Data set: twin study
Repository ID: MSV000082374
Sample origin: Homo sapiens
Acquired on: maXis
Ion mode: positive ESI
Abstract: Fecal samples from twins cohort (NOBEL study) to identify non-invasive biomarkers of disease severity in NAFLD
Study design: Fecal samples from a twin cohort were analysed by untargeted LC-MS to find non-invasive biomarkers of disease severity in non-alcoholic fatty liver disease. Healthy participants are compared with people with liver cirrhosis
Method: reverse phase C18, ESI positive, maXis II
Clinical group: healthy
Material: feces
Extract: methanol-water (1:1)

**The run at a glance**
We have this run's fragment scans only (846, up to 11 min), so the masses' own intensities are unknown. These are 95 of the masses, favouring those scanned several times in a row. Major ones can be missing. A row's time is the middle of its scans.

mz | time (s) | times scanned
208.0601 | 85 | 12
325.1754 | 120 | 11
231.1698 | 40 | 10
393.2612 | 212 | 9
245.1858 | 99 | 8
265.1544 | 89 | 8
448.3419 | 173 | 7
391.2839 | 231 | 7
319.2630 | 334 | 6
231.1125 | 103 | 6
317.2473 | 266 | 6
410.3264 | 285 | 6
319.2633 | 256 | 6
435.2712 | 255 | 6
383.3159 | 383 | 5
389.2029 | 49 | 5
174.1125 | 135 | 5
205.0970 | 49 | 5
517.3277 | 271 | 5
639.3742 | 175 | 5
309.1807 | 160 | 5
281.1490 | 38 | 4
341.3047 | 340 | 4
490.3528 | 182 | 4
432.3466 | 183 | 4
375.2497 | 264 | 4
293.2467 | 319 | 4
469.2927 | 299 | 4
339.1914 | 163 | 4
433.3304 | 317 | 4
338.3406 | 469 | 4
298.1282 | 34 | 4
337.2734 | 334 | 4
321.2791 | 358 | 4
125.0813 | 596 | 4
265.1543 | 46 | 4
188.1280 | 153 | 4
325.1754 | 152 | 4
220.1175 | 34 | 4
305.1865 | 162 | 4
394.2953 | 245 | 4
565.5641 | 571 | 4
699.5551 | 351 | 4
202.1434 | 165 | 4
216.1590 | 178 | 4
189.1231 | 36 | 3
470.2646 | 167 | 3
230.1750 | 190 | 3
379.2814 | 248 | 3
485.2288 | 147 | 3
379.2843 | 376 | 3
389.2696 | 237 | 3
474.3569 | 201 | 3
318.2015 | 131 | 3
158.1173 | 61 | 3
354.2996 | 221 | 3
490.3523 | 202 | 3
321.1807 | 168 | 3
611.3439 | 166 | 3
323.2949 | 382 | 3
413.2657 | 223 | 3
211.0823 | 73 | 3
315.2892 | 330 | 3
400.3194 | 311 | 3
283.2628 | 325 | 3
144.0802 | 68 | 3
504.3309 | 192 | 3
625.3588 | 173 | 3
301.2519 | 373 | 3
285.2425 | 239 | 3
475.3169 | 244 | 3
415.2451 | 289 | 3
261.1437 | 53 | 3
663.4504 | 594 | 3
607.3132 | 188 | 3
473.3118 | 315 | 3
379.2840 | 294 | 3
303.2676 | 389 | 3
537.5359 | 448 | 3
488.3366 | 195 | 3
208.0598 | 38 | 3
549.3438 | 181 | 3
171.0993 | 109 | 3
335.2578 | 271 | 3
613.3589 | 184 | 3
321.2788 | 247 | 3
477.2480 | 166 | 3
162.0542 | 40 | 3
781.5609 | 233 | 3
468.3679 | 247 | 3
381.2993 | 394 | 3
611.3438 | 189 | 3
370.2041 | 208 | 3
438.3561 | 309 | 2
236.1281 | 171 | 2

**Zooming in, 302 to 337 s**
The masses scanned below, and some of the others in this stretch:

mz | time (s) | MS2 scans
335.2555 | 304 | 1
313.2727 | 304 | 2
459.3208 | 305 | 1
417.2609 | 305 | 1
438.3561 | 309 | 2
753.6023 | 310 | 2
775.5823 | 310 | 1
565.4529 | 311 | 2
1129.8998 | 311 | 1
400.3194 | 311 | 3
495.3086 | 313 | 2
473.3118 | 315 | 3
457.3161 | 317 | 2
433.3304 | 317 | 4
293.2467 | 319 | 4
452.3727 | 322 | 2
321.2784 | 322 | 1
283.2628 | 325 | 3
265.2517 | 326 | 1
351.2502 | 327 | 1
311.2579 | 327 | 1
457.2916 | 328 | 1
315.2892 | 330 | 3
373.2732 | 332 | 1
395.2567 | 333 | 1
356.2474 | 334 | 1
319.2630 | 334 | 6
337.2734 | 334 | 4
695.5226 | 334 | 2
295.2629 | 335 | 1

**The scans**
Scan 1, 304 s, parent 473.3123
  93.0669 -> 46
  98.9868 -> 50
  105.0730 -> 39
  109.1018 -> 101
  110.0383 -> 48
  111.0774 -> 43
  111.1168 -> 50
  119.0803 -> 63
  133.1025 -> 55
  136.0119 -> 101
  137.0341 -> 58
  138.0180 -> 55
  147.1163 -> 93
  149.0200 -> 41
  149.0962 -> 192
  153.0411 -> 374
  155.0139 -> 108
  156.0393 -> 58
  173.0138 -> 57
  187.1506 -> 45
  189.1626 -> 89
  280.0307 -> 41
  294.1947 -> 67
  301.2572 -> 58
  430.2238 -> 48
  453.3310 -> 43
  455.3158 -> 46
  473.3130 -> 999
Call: Low-mass fragments fit 149.0962 C10H13O+, 147.1163 C11H15+, 119.0803 C4H11N2O2+, 111.1168 C8H15+, 109.1018 C8H13+.

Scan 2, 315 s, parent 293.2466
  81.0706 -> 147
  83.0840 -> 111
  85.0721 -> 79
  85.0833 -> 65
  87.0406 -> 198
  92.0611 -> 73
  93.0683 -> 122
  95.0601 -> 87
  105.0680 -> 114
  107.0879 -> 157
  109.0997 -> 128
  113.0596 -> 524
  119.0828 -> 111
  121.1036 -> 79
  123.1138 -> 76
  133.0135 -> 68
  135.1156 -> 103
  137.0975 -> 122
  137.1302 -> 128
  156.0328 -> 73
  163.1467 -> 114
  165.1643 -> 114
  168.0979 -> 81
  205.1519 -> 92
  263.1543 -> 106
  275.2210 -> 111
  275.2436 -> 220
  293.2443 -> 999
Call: Tentative composition C19H33O2+.

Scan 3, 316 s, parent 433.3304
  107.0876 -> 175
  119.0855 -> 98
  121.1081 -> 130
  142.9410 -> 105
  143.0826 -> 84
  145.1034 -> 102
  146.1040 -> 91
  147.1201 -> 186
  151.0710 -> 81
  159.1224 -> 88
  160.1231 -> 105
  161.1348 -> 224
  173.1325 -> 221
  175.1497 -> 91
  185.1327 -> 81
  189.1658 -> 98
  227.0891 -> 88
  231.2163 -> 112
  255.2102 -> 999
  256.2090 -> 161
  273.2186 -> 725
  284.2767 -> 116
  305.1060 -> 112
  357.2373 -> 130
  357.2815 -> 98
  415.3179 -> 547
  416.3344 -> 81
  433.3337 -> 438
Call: Ion formula C27H45O4+; adduct and structure open. Confidence 0.99.
Annotated peaks:
  433.3337 = C27H45O4+ precursor
  415.3179 = C27H43O3+ (H2O lost)
  273.2186 = C19H29O+
  255.2102 = C19H27+
  185.1327 = C14H17+
  173.1325 = C13H17+
  160.1231 = C12H16+•
  119.0855 = C9H11+
Possible structures for C27H44O4 [M+H]+ (probability):
  CC1COC(C2(O)OC3CC4C5CCC6CC(O)CCC6(C)C5CCC4(C)C3C2C)C1 0.19
  CC1COC2(OC3CC4C5CCC6CC(O)CCC6(C)C5CCC4(C)C3C2C)C1CO 0.07
  CC1COC2(OC3CC4C5CCC6CC(O)CCC6(C)C5CCC4(C)C3C2C)C(O)C1 0.07
  CC(CO)CCC1OC2CC3C4CCC5CC(O)CCC5(C)C4CC(=O)C3(C)C2C1C 0.05
  other 0.62

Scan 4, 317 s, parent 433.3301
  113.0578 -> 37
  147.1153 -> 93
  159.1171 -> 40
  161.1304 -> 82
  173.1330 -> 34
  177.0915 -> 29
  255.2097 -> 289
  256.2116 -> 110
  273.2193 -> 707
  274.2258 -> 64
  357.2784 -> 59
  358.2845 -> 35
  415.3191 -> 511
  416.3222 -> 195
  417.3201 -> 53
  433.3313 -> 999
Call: Ion formula C27H45O4+; adduct and structure open. Confidence 1.00.
Annotated peaks:
  433.3313 = C27H45O4+ precursor
  415.3191 = C27H43O3+ (H2O lost)
  357.2784 = C24H37O2+ (C3H8O2 lost)
  273.2193 = C19H29O+
  255.2097 = C19H27+
  177.0915 = C11H13O2+
  173.1330 = C13H17+
  159.1171 = C12H15+
  147.1153 = C11H15+

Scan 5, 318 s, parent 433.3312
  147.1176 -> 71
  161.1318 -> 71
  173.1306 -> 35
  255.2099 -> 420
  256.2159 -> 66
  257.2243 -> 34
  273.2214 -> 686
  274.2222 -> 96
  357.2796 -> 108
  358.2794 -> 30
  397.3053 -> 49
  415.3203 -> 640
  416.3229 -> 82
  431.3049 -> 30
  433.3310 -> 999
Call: Likely formula C27H44O4 ([M+H]+, ion C27H45O4+). Confidence 0.95.
Annotated peaks:
  433.3310 = C27H45O4+ precursor
  415.3203 = C27H43O3+ (H2O lost)
  357.2796 = C24H37O2+ (C3H8O2 lost)
  273.2214 = C19H29O+
  257.2243 = C19H29+
  255.2099 = C19H27+
  161.1318 = C12H17+

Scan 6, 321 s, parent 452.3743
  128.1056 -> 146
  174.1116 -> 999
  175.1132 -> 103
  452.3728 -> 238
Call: Tentative composition C27H50NO4+. Confidence 0.66.
Annotated peaks:
  452.3728 = C27H50NO4+ precursor
  174.1116 = C8H16NO3+
  128.1056 = C7H14NO+

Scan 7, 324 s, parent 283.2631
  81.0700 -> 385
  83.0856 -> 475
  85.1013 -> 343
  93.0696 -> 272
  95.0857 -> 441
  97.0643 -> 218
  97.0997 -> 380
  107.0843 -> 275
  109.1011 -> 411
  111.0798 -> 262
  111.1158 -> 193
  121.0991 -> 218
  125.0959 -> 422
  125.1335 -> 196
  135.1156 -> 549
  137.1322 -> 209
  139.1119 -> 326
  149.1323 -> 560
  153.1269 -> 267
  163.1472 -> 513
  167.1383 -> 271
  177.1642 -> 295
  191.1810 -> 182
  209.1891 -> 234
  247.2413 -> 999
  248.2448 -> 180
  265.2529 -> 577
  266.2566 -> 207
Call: Ion formula C18H35O2+; adduct and structure open. Confidence 1.00.
Annotated peaks:
  265.2529 = C18H33O+ (H2O lost)
  247.2413 = C18H31+ (2 H2O lost)
  209.1891 = C14H25O+ (C4H10O lost)
  153.1269 = C10H17O+
  149.1323 = C11H17+
  139.1119 = C9H15O+
  137.1322 = C10H17+
  135.1156 = C10H15+
  125.0959 = C8H13O+
  111.1158 = C8H15+
  111.0798 = C7H11O+
  109.1011 = C8H13+
  107.0843 = C8H11+
  97.0997 = C7H13+
  97.0643 = C6H9O+
  95.0857 = C7H11+
  93.0696 = C7H9+
  85.1013 = C6H13+
  83.0856 = C6H11+
  81.0700 = C6H9+

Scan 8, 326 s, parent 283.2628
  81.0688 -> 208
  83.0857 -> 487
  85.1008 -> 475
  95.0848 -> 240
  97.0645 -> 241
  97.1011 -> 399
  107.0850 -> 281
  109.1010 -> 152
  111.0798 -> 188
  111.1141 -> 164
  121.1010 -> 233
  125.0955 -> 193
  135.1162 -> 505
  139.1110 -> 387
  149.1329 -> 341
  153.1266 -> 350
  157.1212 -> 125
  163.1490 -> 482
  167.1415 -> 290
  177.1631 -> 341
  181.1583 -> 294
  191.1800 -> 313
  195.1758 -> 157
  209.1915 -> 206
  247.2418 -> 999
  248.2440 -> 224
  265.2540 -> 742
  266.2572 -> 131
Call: Ion formula C18H35O2+; adduct and structure open. Confidence 1.00.
Annotated peaks:
  247.2418 = C18H31+ (2 H2O lost)
  181.1583 = C12H21O+
  167.1415 = C11H19O+
  157.1212 = C9H17O2+
  153.1266 = C10H17O+
  149.1329 = C11H17+
  139.1110 = C9H15O+
  135.1162 = C10H15+
  125.0955 = C8H13O+
  121.1010 = C9H13+
  111.0798 = C7H11O+
  109.1010 = C8H13+
  107.0850 = C8H11+
  97.1011 = C7H13+
  97.0645 = C6H9O+
  95.0848 = C7H11+
  85.1008 = C6H13+
  83.0857 = C6H11+
  81.0688 = C6H9+

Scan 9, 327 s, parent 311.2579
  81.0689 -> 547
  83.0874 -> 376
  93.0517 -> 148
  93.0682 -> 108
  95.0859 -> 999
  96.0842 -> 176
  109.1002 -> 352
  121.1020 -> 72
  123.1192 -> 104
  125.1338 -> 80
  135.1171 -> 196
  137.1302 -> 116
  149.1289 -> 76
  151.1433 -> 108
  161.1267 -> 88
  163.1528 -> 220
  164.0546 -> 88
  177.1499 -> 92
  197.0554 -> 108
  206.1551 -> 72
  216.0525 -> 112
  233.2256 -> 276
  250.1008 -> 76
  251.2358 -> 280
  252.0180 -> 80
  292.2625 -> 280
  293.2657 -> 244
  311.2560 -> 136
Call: Ion formula C19H35O3+; adduct and structure open. A better scan would help confirm this. Confidence 0.97.
Annotated peaks:
  311.2560 = C19H35O3+ precursor
  251.2358 = C17H31O+ (C2H4O2 lost)
  233.2256 = C17H29+ (C2H6O3 lost)
  135.1171 = C10H15+
  109.1002 = C8H13+
  95.0859 = C7H11+
  81.0689 = C6H9+

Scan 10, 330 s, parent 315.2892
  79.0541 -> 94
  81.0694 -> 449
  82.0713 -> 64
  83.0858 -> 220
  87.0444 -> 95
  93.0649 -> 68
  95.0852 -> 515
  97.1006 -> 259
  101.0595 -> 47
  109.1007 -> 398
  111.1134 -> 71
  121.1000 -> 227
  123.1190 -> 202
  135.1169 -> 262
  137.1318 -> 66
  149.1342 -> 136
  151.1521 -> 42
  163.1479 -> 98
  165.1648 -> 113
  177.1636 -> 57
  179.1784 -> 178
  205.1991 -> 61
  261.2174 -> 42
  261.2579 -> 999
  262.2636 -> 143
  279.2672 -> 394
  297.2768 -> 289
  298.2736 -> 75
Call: Likely formula C19H38O3 ([M+H]+, ion C19H39O3+). Confidence 0.95.
Annotated peaks:
  297.2768 = C19H37O2+ (H2O lost)
  279.2672 = C19H35O+ (2 H2O lost)
  261.2579 = C19H33+ (3 H2O lost)
  163.1479 = C12H19+
  137.1318 = C10H17+
  135.1169 = C10H15+
  121.1000 = C9H13+
  109.1007 = C8H13+
  101.0595 = C5H9O2+
  97.1006 = C7H13+
  95.0852 = C7H11+
  87.0444 = C4H7O2+
  83.0858 = C6H11+
  81.0694 = C6H9+
  79.0541 = C6H7+

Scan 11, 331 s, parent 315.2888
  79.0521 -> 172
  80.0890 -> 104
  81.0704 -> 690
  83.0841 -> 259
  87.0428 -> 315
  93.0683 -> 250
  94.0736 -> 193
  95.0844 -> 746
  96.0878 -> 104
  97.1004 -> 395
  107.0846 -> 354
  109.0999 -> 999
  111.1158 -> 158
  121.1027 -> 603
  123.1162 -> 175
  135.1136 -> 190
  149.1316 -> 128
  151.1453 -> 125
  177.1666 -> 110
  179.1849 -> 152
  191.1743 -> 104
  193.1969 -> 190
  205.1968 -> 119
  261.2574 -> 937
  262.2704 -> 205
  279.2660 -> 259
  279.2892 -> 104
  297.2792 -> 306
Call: Ion formula C19H39O3+; adduct and structure open. Confidence 1.00.
Annotated peaks:
  297.2792 = C19H37O2+ (H2O lost)
  279.2660 = C19H35O+ (2 H2O lost)
  261.2574 = C19H33+ (3 H2O lost)
  149.1316 = C11H17+
  123.1162 = C9H15+
  111.1158 = C8H15+
  109.0999 = C8H13+
  107.0846 = C8H11+
  97.1004 = C7H13+
  95.0844 = C7H11+
  87.0428 = C4H7O2+
  83.0841 = C6H11+
  81.0704 = C6H9+

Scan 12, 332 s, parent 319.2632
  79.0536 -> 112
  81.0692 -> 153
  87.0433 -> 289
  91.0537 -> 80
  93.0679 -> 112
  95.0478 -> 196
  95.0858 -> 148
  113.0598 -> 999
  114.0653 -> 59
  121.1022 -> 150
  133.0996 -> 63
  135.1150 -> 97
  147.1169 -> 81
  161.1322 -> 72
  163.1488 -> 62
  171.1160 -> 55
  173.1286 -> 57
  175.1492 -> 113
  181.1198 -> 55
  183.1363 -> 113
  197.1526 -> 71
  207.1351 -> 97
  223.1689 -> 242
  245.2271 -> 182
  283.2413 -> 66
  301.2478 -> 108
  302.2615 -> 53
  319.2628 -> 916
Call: Ion formula C21H35O2+; adduct and structure open. Confidence 1.00.
Annotated peaks:
  319.2628 = C21H35O2+ precursor
  283.2413 = C21H31+ (2 H2O lost)
  245.2271 = C18H29+ (C3H6O2 lost)
  223.1689 = C14H23O2+ (C7H12 lost)
  197.1526 = C12H21O2+
  183.1363 = C11H19O2+
  171.1160 = C13H15+
  161.1322 = C12H17+
  147.1169 = C11H15+
  113.0598 = C6H9O2+
  95.0858 = C7H11+
  95.0478 = C6H7O+
  91.0537 = C7H7+
  87.0433 = C4H7O2+
  81.0692 = C6H9+
  79.0536 = C6H7+

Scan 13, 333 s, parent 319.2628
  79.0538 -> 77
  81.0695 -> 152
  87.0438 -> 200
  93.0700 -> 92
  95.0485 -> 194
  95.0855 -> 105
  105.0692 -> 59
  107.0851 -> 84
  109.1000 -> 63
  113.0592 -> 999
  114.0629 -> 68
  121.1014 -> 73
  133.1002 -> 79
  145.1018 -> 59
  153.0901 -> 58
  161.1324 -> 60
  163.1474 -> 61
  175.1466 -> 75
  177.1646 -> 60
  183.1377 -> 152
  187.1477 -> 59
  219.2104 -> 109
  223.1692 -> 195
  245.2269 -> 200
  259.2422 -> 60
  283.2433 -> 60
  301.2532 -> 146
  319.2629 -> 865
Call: Ion formula C21H35O2+; adduct and structure open. Confidence 1.00.
Annotated peaks:
  319.2629 = C21H35O2+ precursor
  301.2532 = C21H33O+ (H2O lost)
  259.2422 = C19H31+ (C2H4O2 lost)
  245.2269 = C18H29+ (C3H6O2 lost)
  223.1692 = C14H23O2+ (C7H12 lost)
  219.2104 = C16H27+
  187.1477 = C14H19+
  183.1377 = C11H19O2+
  175.1466 = C13H19+
  163.1474 = C12H19+
  161.1324 = C12H17+
  153.0901 = C9H13O2+
  145.1018 = C11H13+
  133.1002 = C10H13+
  121.1014 = C9H13+
  113.0592 = C6H9O2+
  109.1000 = C8H13+
  107.0851 = C8H11+
  105.0692 = C8H9+
  95.0855 = C7H11+
  95.0485 = C6H7O+
  93.0700 = C7H9+
  87.0438 = C4H7O2+
  81.0695 = C6H9+
  79.0538 = C6H7+

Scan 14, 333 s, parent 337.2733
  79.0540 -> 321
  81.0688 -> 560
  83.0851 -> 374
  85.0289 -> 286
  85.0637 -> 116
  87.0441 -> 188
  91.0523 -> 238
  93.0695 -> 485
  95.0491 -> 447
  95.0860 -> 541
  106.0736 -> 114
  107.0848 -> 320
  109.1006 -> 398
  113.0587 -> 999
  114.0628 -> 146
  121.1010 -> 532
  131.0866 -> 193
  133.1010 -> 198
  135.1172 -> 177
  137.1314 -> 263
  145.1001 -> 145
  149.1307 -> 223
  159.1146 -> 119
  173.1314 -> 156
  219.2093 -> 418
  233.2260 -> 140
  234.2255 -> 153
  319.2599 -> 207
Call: Appears at about the same time as scan 10, and together they fit one molecule, C19H38O3, as [M+H]+ there and [M+Na]+ here. Without that clue: Ion formula C21H37O3+; adduct and structure open. Confidence 0.99.
Annotated peaks:
  319.2599 = C21H35O2+ (H2O lost)
  233.2260 = C17H29+
  219.2093 = C16H27+
  173.1314 = C13H17+
  145.1001 = C11H13+
  137.1314 = C10H17+
  135.1172 = C10H15+
  133.1010 = C10H13+
  121.1010 = C9H13+
  113.0587 = C6H9O2+
  109.1006 = C8H13+
  107.0848 = C8H11+
  95.0860 = C7H11+
  95.0491 = C6H7O+
  93.0695 = C7H9+
  87.0441 = C4H7O2+
  85.0637 = C5H9O+
  85.0289 = C4H5O2+
  83.0851 = C6H11+
  81.0688 = C6H9+
  79.0540 = C6H7+

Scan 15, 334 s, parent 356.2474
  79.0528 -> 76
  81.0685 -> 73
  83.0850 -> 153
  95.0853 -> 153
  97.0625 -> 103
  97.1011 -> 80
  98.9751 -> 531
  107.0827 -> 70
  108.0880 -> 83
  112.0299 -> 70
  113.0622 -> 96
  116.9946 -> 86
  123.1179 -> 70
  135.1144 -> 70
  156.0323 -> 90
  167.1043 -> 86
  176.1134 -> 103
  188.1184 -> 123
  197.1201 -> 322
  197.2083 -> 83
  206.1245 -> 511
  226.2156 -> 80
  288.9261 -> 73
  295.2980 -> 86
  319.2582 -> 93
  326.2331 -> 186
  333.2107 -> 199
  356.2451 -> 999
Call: Low-mass fragments fit 97.1011 C7H13+, 95.0853 C7H11+, 83.0850 C6H11+.

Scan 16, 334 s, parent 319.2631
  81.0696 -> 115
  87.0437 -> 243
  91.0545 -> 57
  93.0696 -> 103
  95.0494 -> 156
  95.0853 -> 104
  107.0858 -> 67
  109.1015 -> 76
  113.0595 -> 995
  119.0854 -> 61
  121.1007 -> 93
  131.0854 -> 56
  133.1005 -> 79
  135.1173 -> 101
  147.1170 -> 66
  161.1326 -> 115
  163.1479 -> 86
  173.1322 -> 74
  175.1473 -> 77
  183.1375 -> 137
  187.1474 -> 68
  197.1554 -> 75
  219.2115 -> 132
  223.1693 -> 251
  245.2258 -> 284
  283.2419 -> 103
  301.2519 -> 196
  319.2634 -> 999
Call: Ion formula C21H35O2+; adduct and structure open. Confidence 1.00.
Annotated peaks:
  319.2634 = C21H35O2+ precursor
  301.2519 = C21H33O+ (H2O lost)
  283.2419 = C21H31+ (2 H2O lost)
  245.2258 = C18H29+ (C3H6O2 lost)
  223.1693 = C14H23O2+ (C7H12 lost)
  219.2115 = C16H27+
  187.1474 = C14H19+
  183.1375 = C11H19O2+
  175.1473 = C13H19+
  173.1322 = C13H17+
  163.1479 = C12H19+
  161.1326 = C12H17+
  147.1170 = C11H15+
  135.1173 = C10H15+
  133.1005 = C10H13+
  131.0854 = C10H11+
  121.1007 = C9H13+
  119.0854 = C9H11+
  113.0595 = C6H9O2+
  109.1015 = C8H13+
  107.0858 = C8H11+
  95.0853 = C7H11+
  95.0494 = C6H7O+
  93.0696 = C7H9+
  91.0545 = C7H7+
  87.0437 = C4H7O2+
  81.0696 = C6H9+

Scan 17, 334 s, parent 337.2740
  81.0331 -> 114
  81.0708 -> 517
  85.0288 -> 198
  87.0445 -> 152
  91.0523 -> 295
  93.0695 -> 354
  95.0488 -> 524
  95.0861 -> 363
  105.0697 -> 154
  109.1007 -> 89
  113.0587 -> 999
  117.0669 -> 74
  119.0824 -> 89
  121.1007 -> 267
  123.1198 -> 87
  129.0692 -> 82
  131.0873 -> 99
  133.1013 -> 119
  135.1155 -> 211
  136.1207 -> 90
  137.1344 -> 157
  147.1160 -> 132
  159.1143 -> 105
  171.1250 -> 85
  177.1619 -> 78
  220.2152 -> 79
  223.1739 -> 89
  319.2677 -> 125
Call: Comes out with scan 10, and together they fit one molecule, C19H38O3, as [M+H]+ there and [M+Na]+ here. Going by this scan only: Ion formula C21H37O3+; adduct and structure open. Confidence 0.99.
Annotated peaks:
  147.1160 = C11H15+
  135.1155 = C10H15+
  133.1013 = C10H13+
  129.0692 = C10H9+
  121.1007 = C9H13+
  113.0587 = C6H9O2+
  109.1007 = C8H13+
  105.0697 = C8H9+
  95.0861 = C7H11+
  95.0488 = C6H7O+
  93.0695 = C7H9+
  87.0445 = C4H7O2+
  85.0288 = C4H5O2+
  81.0708 = C6H9+
  81.0331 = C5H5O+
Possible structures for C21H36O3 [M+H]+ (probability):
  CCCCCC=CCC=CCCCCCC=CC(=O)CC(O)CO (in silico) 0.14
  CCCCCCCCC=CC=C(C)C1CCCC(CC(=O)OC)O1 0.03
  other 0.83

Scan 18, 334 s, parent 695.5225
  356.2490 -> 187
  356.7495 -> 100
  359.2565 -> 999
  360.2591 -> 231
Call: Tentative composition C42H72NaO6+. Confidence 0.75.
Annotated peaks:
  356.2490 = C27H32+•

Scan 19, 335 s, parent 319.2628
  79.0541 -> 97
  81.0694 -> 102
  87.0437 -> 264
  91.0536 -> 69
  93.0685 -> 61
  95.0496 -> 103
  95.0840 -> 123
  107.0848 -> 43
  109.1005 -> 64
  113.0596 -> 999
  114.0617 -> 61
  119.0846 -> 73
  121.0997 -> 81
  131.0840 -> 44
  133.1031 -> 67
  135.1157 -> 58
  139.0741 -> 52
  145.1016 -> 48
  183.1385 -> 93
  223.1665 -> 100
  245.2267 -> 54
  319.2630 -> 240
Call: Ion formula C21H35O2+; adduct and structure open. Confidence 1.00.
Annotated peaks:
  319.2630 = C21H35O2+ precursor
  245.2267 = C18H29+ (C3H6O2 lost)
  183.1385 = C11H19O2+
  145.1016 = C11H13+
  139.0741 = C8H11O2+
  135.1157 = C10H15+
  131.0840 = C10H11+
  121.0997 = C9H13+
  119.0846 = C9H11+
  113.0596 = C6H9O2+
  109.1005 = C8H13+
  107.0848 = C8H11+
  95.0496 = C6H7O+
  93.0685 = C7H9+
  91.0536 = C7H7+
  87.0437 = C4H7O2+
  81.0694 = C6H9+
  79.0541 = C6H7+

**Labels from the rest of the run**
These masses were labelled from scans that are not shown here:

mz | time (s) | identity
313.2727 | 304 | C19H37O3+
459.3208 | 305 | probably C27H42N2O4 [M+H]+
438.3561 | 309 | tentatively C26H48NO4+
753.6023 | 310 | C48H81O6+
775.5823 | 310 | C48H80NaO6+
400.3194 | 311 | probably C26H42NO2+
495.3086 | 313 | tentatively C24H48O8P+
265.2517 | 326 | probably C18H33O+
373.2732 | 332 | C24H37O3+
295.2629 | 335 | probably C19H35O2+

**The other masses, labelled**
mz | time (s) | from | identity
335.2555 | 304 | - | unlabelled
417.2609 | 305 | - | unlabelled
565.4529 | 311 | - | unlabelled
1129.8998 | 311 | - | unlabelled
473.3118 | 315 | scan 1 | unlabelled
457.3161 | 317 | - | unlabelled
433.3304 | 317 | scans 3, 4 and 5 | probably C27H44O4 [M+H]+
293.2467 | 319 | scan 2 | tentatively C19H33O2+
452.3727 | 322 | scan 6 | tentatively C27H50NO4+
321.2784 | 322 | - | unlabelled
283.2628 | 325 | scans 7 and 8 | C18H35O2+
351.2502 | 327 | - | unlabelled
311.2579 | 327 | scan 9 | probably C19H35O3+
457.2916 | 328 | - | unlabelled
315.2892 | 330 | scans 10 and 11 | probably C19H38O3 [M+H]+
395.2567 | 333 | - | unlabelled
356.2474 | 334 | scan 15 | unlabelled
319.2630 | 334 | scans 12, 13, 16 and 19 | C21H35O2+
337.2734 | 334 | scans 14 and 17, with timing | C21H37O3+, though it may just be [M+Na]+ of the molecule that gives 315.2892 (C19H38O3)
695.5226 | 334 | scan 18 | tentatively C42H72NaO6+